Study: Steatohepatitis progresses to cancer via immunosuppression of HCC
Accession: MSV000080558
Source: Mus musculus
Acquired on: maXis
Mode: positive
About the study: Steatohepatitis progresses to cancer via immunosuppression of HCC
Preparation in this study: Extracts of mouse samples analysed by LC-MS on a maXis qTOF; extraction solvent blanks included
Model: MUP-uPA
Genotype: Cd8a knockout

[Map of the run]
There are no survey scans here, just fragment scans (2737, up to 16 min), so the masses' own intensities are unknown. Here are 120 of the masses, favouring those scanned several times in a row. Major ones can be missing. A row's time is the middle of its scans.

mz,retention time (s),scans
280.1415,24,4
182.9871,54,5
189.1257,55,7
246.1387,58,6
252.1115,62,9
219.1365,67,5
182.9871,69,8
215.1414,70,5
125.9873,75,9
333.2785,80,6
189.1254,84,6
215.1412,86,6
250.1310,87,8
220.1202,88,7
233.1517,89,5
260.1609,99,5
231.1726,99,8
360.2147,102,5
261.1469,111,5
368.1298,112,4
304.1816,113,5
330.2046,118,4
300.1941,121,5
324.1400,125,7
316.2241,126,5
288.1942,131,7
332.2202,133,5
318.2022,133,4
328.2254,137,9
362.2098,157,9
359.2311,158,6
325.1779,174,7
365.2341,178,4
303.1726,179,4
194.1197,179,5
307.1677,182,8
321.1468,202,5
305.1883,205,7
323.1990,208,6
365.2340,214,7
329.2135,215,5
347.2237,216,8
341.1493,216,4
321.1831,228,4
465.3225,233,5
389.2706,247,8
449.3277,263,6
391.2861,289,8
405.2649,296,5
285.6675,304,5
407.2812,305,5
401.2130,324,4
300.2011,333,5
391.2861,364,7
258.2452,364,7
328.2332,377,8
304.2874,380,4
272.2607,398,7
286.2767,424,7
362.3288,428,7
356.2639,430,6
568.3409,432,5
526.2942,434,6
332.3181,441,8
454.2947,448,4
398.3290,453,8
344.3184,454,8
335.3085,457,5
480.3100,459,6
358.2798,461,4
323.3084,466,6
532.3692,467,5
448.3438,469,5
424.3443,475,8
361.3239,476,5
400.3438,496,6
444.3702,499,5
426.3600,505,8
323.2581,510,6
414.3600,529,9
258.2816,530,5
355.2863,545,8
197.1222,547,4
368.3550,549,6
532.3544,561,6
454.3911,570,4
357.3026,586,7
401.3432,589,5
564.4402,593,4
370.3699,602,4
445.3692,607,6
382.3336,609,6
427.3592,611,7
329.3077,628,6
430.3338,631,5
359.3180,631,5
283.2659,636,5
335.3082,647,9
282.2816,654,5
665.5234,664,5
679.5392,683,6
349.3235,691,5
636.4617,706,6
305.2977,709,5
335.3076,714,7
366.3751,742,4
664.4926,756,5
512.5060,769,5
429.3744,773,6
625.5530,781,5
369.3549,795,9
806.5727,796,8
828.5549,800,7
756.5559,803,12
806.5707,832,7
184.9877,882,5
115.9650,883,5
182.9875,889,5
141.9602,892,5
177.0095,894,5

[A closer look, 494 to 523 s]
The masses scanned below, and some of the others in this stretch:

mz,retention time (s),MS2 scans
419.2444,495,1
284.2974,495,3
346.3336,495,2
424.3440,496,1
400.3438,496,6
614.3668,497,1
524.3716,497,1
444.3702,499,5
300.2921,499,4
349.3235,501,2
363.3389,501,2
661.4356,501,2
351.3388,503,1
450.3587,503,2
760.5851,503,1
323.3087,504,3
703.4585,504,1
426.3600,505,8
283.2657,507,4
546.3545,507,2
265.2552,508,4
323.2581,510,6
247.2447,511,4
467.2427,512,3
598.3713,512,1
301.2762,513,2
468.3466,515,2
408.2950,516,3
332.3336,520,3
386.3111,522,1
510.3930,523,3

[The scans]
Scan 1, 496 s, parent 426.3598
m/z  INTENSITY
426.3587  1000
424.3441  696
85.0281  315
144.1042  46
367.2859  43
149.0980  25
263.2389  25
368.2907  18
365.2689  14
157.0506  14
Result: Fragments are those of a acylcarnitine. Mass fits CAR 18:1, C25H47NO4, as [M+H]+. Double-bond position and branching are not determined.
Peak assignments: 426.3587: C25H48NO4+ precursor | 367.2859: C22H39O4+ | 144.1042: C7H14NO2+ | 85.0281: C4H5O2+

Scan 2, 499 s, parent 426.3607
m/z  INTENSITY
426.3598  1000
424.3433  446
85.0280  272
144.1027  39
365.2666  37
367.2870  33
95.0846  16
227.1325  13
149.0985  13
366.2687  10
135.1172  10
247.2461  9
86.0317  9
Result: acylcarnitine; CAR 18:1; C25H47NO4; [M+H]+. Double-bond position and branching are not determined.
Peak assignments: 426.3598: C25H48NO4+ precursor | 367.2870: C22H39O4+ | 144.1027: C7H14NO2+ | 85.0280: C4H5O2+

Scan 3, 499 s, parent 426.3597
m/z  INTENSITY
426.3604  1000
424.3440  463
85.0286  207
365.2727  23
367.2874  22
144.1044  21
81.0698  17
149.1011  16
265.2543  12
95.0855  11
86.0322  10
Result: CAR 18:1, C25H47NO4, [M+H]+; acylcarnitine by its class-specific fragments. Double-bond position and branching are not determined.
Peak assignments: 426.3604: C25H48NO4+ precursor | 367.2874: C22H39O4+ | 144.1044: C7H14NO2+ | 85.0286: C4H5O2+

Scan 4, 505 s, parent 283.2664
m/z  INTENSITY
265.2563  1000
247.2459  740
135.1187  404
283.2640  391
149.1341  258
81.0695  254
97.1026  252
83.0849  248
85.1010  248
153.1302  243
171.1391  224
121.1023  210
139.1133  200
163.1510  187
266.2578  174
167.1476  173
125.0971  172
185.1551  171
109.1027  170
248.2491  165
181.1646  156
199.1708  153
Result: A weak lead: FA 18:1, C18H34O2, [M+H]+. Confidence 0.65.
Peak assignments: 283.2640: C18H35O2+ precursor | 265.2563: C18H33O+ | 247.2459: C18H31+ | 199.1708: C12H23O2+ | 185.1551: C11H21O2+ | 171.1391: C10H19O2+ | 153.1302: C10H17O+ | 149.1341: C11H17+ | 139.1133: C9H15O+ | 135.1187: C10H15+ | 125.0971: C8H13O+ | 121.1023: C9H13+ | 109.1027: C8H13+ | 97.1026: C7H13+ | 85.1010: C6H13+ | 83.0849: C6H11+ | 81.0695: C6H9+

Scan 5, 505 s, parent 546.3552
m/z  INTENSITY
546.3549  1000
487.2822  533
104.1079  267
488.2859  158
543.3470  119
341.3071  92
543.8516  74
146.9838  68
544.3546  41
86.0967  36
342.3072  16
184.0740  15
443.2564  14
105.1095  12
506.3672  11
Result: C26H54NO7P, [M+Na]+: LPC 18:0 or an isomer (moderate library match). The spectrum gives chain length, not branching or attachment site.
Peak assignments: 546.3549: C26H54NNaO7P+ precursor | 487.2822: C23H45NaO7P+ | 341.3071: C21H41O3+ | 104.1079: C5H14NO+ | 86.0967: C5H12N+

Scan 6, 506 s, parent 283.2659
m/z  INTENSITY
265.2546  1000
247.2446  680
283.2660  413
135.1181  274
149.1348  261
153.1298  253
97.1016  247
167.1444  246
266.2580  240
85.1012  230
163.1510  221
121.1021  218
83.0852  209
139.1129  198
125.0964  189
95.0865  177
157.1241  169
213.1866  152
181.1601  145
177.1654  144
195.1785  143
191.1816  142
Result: Composition C18H35O2+; not identified further. Confidence 1.00.
Peak assignments: 283.2660: C18H35O2+ precursor | 265.2546: C18H33O+ | 247.2446: C18H31+ | 213.1866: C13H25O2+ | 181.1601: C12H21O+ | 167.1444: C11H19O+ | 157.1241: C9H17O2+ | 153.1298: C10H17O+ | 149.1348: C11H17+ | 139.1129: C9H15O+ | 135.1181: C10H15+ | 125.0964: C8H13O+ | 121.1021: C9H13+ | 97.1016: C7H13+ | 95.0865: C7H11+ | 85.1012: C6H13+ | 83.0852: C6H11+

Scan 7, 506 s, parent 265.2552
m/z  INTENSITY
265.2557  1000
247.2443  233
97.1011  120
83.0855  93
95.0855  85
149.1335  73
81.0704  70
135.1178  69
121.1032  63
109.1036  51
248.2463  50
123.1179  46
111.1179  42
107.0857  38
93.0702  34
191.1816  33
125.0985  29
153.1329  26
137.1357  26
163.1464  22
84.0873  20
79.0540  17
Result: Elutes with scan 4, and together they fit one molecule, C18H34O2, as [M+H]+ there and [M+H-H2O]+ here. The ion is then C18H33O+.
Peak assignments: 265.2557: C18H33O+ precursor | 247.2443: C18H31+ | 191.1816: C14H23+ | 149.1335: C11H17+ | 135.1178: C10H15+ | 125.0985: C8H13O+ | 123.1179: C9H15+ | 121.1032: C9H13+ | 111.1179: C8H15+ | 109.1036: C8H13+ | 107.0857: C8H11+ | 97.1011: C7H13+ | 95.0855: C7H11+ | 93.0702: C7H9+ | 83.0855: C6H11+ | 81.0704: C6H9+ | 79.0540: C6H7+

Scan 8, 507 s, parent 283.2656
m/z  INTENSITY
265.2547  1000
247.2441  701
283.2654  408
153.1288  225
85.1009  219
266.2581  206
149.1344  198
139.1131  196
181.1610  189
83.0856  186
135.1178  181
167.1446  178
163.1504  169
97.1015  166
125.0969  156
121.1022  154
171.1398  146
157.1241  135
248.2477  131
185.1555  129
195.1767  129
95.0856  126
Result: Composition C18H35O2+; not identified further. Confidence 1.00.
Peak assignments: 283.2654: C18H35O2+ precursor | 265.2547: C18H33O+ | 247.2441: C18H31+ | 195.1767: C13H23O+ | 185.1555: C11H21O2+ | 181.1610: C12H21O+ | 171.1398: C10H19O2+ | 167.1446: C11H19O+ | 157.1241: C9H17O2+ | 153.1288: C10H17O+ | 149.1344: C11H17+ | 139.1131: C9H15O+ | 135.1178: C10H15+ | 125.0969: C8H13O+ | 121.1022: C9H13+ | 97.1015: C7H13+ | 95.0856: C7H11+ | 85.1009: C6H13+ | 83.0856: C6H11+

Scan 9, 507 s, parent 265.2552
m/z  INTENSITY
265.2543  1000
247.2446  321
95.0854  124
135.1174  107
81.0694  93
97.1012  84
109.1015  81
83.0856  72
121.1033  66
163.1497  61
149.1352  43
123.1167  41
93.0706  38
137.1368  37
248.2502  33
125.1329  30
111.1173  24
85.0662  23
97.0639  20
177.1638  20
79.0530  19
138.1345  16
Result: Appears at about the same time as scan 4, and together they fit one molecule, C18H34O2, as [M+H]+ there and [M+H-H2O]+ here. So this ion is probably C18H33O+.
Peak assignments: 265.2543: C18H33O+ precursor | 247.2446: C18H31+ | 177.1638: C13H21+ | 163.1497: C12H19+ | 149.1352: C11H17+ | 135.1174: C10H15+ | 125.1329: C9H17+ | 123.1167: C9H15+ | 121.1033: C9H13+ | 111.1173: C8H15+ | 109.1015: C8H13+ | 97.1012: C7H13+ | 97.0639: C6H9O+ | 95.0854: C7H11+ | 93.0706: C7H9+ | 85.0662: C5H9O+ | 83.0856: C6H11+ | 81.0694: C6H9+ | 79.0530: C6H7+

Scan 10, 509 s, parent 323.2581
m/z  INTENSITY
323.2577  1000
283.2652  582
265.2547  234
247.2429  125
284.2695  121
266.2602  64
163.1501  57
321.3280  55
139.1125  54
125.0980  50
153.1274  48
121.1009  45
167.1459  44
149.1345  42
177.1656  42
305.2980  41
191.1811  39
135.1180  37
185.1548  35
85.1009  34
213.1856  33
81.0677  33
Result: Ion formula probably C18H36NaO3+. Confidence 0.85.
Peak assignments: 323.2577: C18H36NaO3+ precursor | 283.2652: C18H35O2+ | 213.1856: C13H25O2+ | 185.1548: C11H21O2+ | 177.1656: C13H21+ | 167.1459: C11H19O+ | 163.1501: C12H19+ | 149.1345: C11H17+ | 139.1125: C9H15O+ | 135.1180: C10H15+ | 125.0980: C8H13O+ | 85.1009: C6H13+

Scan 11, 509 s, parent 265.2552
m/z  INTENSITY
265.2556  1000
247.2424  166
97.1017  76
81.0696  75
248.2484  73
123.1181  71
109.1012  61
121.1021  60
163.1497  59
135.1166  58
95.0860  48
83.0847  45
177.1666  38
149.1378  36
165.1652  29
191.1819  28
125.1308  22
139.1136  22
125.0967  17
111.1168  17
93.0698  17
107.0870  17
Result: Appears at about the same time as scan 4, and together they fit one molecule, C18H34O2, as [M+H]+ there and [M+H-H2O]+ here. The ion is then C18H33O+.
Peak assignments: 265.2556: C18H33O+ precursor | 247.2424: C18H31+ | 191.1819: C14H23+ | 177.1666: C13H21+ | 165.1652: C12H21+ | 163.1497: C12H19+ | 139.1136: C9H15O+ | 135.1166: C10H15+ | 125.0967: C8H13O+ | 123.1181: C9H15+ | 121.1021: C9H13+ | 111.1168: C8H15+ | 109.1012: C8H13+ | 107.0870: C8H11+ | 97.1017: C7H13+ | 95.0860: C7H11+ | 93.0698: C7H9+ | 83.0847: C6H11+ | 81.0696: C6H9+

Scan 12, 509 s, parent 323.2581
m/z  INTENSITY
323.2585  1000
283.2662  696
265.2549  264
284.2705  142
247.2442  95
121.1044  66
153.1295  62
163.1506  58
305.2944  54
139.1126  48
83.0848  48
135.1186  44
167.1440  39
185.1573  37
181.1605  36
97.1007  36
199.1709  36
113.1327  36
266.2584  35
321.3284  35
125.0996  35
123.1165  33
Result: Ion formula probably C18H36NaO3+. Confidence 0.85.
Peak assignments: 323.2585: C18H36NaO3+ precursor | 283.2662: C18H35O2+ | 199.1709: C12H23O2+ | 181.1605: C12H21O+ | 167.1440: C11H19O+ | 163.1506: C12H19+ | 153.1295: C10H17O+ | 139.1126: C9H15O+ | 135.1186: C10H15+ | 113.1327: C8H17+ | 97.1007: C7H13+ | 83.0848: C6H11+

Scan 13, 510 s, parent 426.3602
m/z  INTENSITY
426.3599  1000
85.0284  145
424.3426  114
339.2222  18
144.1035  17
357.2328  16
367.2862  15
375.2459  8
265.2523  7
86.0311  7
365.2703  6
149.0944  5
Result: CAR 18:1, C25H47NO4, [M+H]+; acylcarnitine by its class-specific fragments. Double-bond position and branching are not determined.
Peak assignments: 426.3599: C25H48NO4+ precursor | 367.2862: C22H39O4+ | 265.2523: C18H33O+ | 144.1035: C7H14NO2+ | 85.0284: C4H5O2+

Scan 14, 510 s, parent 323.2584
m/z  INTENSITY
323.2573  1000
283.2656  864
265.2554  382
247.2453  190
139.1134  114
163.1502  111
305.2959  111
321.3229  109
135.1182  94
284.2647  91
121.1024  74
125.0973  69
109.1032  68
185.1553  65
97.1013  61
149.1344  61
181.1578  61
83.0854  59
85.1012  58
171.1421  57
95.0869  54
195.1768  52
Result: Ion formula probably C18H36NaO3+. Confidence 0.85.
Peak assignments: 323.2573: C18H36NaO3+ precursor | 283.2656: C18H35O2+ | 265.2554: C18H33O+ | 247.2453: C18H31+ | 195.1768: C13H23O+ | 185.1553: C11H21O2+ | 181.1578: C10H22NaO+ | 163.1502: C12H19+ | 149.1344: C11H17+ | 139.1134: C9H15O+ | 135.1182: C10H15+ | 125.0973: C8H13O+ | 121.1024: C9H13+ | 109.1032: C8H13+ | 97.1013: C7H13+ | 95.0869: C7H11+ | 85.1012: C6H13+ | 83.0854: C6H11+

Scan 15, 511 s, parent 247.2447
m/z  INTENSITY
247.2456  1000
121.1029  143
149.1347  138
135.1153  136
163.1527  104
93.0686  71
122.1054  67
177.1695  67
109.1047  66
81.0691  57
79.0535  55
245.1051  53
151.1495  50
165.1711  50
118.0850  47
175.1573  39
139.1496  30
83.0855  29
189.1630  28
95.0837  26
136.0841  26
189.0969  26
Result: Appears at about the same time as scan 4, and together they fit one molecule, C18H34O2, as [M+H]+ there and [M+H-2H2O]+ here. The ion is then C18H31+.

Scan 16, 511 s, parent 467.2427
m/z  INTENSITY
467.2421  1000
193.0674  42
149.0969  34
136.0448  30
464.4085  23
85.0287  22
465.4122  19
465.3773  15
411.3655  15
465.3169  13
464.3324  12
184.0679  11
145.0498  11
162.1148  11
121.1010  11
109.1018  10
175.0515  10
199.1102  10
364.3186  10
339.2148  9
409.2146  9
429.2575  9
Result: Tentative formulas, best first: C21H40O9P+, score 0.13. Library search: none.

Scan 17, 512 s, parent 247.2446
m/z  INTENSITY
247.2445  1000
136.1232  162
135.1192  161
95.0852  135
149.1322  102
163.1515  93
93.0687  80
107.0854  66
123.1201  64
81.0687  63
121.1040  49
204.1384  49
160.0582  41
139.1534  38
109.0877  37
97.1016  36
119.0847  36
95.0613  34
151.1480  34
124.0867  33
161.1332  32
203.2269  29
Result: Elutes with scan 4, and the two masses fit one molecule, C18H34O2, as [M+H]+ there and [M+H-2H2O]+ here. The ion is then C18H31+.
Peak assignments: 247.2445: C18H31+ precursor | 161.1332: C12H17+ | 151.1480: C11H19+ | 149.1322: C11H17+ | 135.1192: C10H15+ | 121.1040: C9H13+ | 119.0847: C9H11+ | 107.0854: C8H11+ | 97.1016: C7H13+ | 95.0852: C7H11+ | 93.0687: C7H9+ | 81.0687: C6H9+

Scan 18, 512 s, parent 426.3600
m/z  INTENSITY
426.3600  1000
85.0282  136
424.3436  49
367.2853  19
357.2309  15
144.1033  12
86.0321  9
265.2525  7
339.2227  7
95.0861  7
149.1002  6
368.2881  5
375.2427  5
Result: [M+H]+ of CAR 18:1, C25H47NO4 (rule-based lipid annotation). Double-bond position and branching are not determined.
Peak assignments: 426.3600: C25H48NO4+ precursor | 367.2853: C22H39O4+ | 265.2525: C18H33O+ | 144.1033: C7H14NO2+ | 95.0861: C7H11+ | 85.0282: C4H5O2+

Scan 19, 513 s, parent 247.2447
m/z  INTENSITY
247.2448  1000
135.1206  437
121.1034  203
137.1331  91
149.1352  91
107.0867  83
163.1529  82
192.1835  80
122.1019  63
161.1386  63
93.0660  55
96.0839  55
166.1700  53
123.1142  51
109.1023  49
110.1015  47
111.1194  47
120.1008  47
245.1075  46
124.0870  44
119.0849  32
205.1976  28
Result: Elutes with scan 4, and together they fit one molecule, C18H34O2, as [M+H]+ there and [M+H-2H2O]+ here. That would make the ion C18H31+.

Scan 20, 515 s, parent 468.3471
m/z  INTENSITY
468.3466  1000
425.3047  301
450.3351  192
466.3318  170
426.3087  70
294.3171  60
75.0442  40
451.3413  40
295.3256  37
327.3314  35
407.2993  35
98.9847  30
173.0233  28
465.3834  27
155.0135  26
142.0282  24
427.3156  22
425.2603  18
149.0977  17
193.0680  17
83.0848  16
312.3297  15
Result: A weak lead: LPE O-18:0, C23H50NO6P, [M+H]+. Confidence 0.51.
Peak assignments: 468.3466: C23H51NO6P+ precursor | 450.3351: C23H49NO5P+ | 425.3047: C21H46O6P+ | 407.2993: C21H44O5P+ | 327.3314: C21H43O2+ | 312.3297: C20H42NO+ | 294.3171: C20H40N+ | 149.0977: C10H13O+ | 98.9847: H4O4P+ | 83.0848: C6H11+ | 75.0442: C3H7O2+

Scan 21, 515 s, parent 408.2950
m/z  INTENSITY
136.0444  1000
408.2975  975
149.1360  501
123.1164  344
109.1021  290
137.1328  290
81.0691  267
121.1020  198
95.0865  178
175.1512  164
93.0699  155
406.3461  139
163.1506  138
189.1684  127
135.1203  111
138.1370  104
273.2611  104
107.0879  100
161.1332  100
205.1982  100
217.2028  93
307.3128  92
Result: Likely formula C24H41NO2S ([M+H]+, ion C24H42NO2S+). Confidence 0.95.
Peak assignments: 408.2975: C24H42NO2S+ precursor | 205.1982: C15H25+ | 189.1684: C11H25S+ | 163.1506: C12H19+ | 161.1332: C12H17+ | 137.1328: C10H17+ | 136.0444: C4H10NO2S+ | 123.1164: C9H15+ | 121.1020: C9H13+ | 109.1021: C8H13+ | 107.0879: C8H11+ | 95.0865: C7H11+ | 93.0699: C7H9+ | 81.0691: C6H9+
Possible structures for C24H41NO2S [M+H]+ (probability): COC(=O)C(N)CSCC=C(C)CCC=C(C)CCC=C(C)CCC=C(C)C: 19% | CC(C)=CCCC(C)=CCCC(C)=CCCC(C)=CCNC(CCS)C(=O)O (in silico): 8% | COC(=O)C(N)CSC(C=C(C)CCC=C(C)C)CC=C(C)CCC=C(C)C: 5% | COC(=O)C(CS)NCC=C(C)CCC=C(C)CCC=C(C)CCC=C(C)C: 5% | not listed: 63%

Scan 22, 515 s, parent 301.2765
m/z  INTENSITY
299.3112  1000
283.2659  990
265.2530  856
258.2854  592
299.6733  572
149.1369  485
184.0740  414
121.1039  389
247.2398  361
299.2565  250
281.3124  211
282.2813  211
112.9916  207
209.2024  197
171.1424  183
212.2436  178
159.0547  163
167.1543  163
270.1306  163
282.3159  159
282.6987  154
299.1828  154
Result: Mass differences fit H2O to 283.2659. No confident formula. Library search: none.

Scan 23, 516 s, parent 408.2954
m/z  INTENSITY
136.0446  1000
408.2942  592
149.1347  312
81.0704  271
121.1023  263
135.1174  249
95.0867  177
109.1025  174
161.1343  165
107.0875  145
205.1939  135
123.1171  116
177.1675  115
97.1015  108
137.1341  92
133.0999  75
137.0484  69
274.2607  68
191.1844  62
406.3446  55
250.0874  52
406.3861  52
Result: Likely formula C24H41NO2S ([M+H]+, ion C24H42NO2S+). Confidence 0.93. Class: Prenol lipids.
Peak assignments: 408.2942: C24H42NO2S+ precursor | 274.2607: C16H36NS+ | 161.1343: C12H17+ | 149.1347: C11H17+ | 137.1341: C10H17+ | 136.0446: C4H10NO2S+ | 135.1174: C10H15+ | 123.1171: C9H15+ | 121.1023: C9H13+ | 109.1025: C8H13+ | 107.0875: C8H11+ | 97.1015: C7H13+ | 95.0867: C7H11+ | 81.0704: C6H9+
Possible structures for C24H41NO2S [M+H]+ (probability): COC(=O)C(N)CSCC=C(C)CCC=C(C)CCC=C(C)CCC=C(C)C: 33% | COC(=O)C(CS)NCC=C(C)CCC=C(C)CCC=C(C)CCC=C(C)C: 5% | COC(=O)C(N)CSC(C=C(C)CCC=C(C)C)CC=C(C)CCC=C(C)C: 3% | not listed: 59%

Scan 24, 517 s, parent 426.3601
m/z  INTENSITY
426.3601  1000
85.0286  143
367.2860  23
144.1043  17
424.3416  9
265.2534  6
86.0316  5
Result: Lipid: CAR 18:1 (C25H47NO4, [M+H]+).
Peak assignments: 426.3601: C25H48NO4+ precursor | 367.2860: C22H39O4+ | 144.1043: C7H14NO2+ | 85.0286: C4H5O2+

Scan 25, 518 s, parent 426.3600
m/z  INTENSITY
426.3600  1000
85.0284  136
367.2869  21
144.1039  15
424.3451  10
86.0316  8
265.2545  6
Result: CAR 18:1, C25H47NO4, [M+H]+; acylcarnitine by its class-specific fragments. The chain is known only by its carbons and double bonds.
Peak assignments: 426.3600: C25H48NO4+ precursor | 367.2869: C22H39O4+ | 265.2545: C18H33O+ | 144.1039: C7H14NO2+ | 85.0284: C4H5O2+

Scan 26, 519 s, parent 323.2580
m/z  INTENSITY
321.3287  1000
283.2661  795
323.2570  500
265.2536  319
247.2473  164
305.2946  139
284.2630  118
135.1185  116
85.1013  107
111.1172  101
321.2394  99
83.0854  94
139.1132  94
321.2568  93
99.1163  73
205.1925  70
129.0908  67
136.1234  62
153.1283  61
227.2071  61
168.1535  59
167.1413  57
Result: Ion formula probably C20H35O3+. This scan alone may not settle the call. Confidence 0.80.
Peak assignments: 323.2570: C20H35O3+ precursor | 265.2536: C18H33O+ | 153.1283: C10H17O+ | 139.1132: C9H15O+ | 135.1185: C10H15+ | 129.0908: C7H13O2+ | 111.1172: C8H15+ | 99.1163: C7H15+ | 85.1013: C6H13+ | 83.0854: C6H11+

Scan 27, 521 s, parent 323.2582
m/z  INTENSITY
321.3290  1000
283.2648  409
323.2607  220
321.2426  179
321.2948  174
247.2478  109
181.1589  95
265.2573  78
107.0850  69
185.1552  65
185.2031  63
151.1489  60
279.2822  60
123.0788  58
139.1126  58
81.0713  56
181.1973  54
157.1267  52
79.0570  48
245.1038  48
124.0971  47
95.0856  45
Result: Ion formula probably C20H35O3+. This scan alone may not settle the call.

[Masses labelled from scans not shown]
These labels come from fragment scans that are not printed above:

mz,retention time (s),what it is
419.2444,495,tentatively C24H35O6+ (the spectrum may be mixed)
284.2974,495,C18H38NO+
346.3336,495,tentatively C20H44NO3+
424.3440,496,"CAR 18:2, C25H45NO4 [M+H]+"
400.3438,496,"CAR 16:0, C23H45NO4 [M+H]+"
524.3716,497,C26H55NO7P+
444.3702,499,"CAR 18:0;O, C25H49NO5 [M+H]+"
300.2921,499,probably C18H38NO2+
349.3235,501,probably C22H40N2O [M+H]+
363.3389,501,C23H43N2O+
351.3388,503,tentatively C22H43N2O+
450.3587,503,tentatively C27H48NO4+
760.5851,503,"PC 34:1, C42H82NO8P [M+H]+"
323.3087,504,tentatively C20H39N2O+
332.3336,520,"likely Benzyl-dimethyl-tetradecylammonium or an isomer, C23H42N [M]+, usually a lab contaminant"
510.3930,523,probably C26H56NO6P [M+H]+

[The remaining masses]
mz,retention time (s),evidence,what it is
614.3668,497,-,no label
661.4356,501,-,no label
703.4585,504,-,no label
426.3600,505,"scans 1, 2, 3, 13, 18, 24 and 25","CAR 18:1, C25H47NO4 [M+H]+"
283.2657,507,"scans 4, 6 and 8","tentatively FA 18:1, C18H34O2 [M+H]+"
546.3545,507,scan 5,"tentatively LPC 18:0 or an isomer, C26H54NO7P [M+Na]+"
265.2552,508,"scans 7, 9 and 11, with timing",probably [M+H-H2O]+ of the molecule that gives 283.2657 (tentatively FA 18:1)
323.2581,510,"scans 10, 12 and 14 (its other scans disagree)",tentatively C18H36NaO3+
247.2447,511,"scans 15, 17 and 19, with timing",probably [M+H-2H2O]+ of the molecule that gives 283.2657 (tentatively FA 18:1)
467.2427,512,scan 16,no label
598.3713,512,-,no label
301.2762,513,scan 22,no label
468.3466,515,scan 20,"tentatively LPE O-18:0, C23H50NO6P [M+H]+"
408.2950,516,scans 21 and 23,probably C24H41NO2S [M+H]+
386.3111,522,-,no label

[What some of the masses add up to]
- At 507 s, 3 masses probably come from one molecule, tentatively FA 18:1 (C18H34O2): 283.2657 [M+H]+, 265.2552 [M+H-H2O]+ and 247.2447 [M+H-2H2O]+.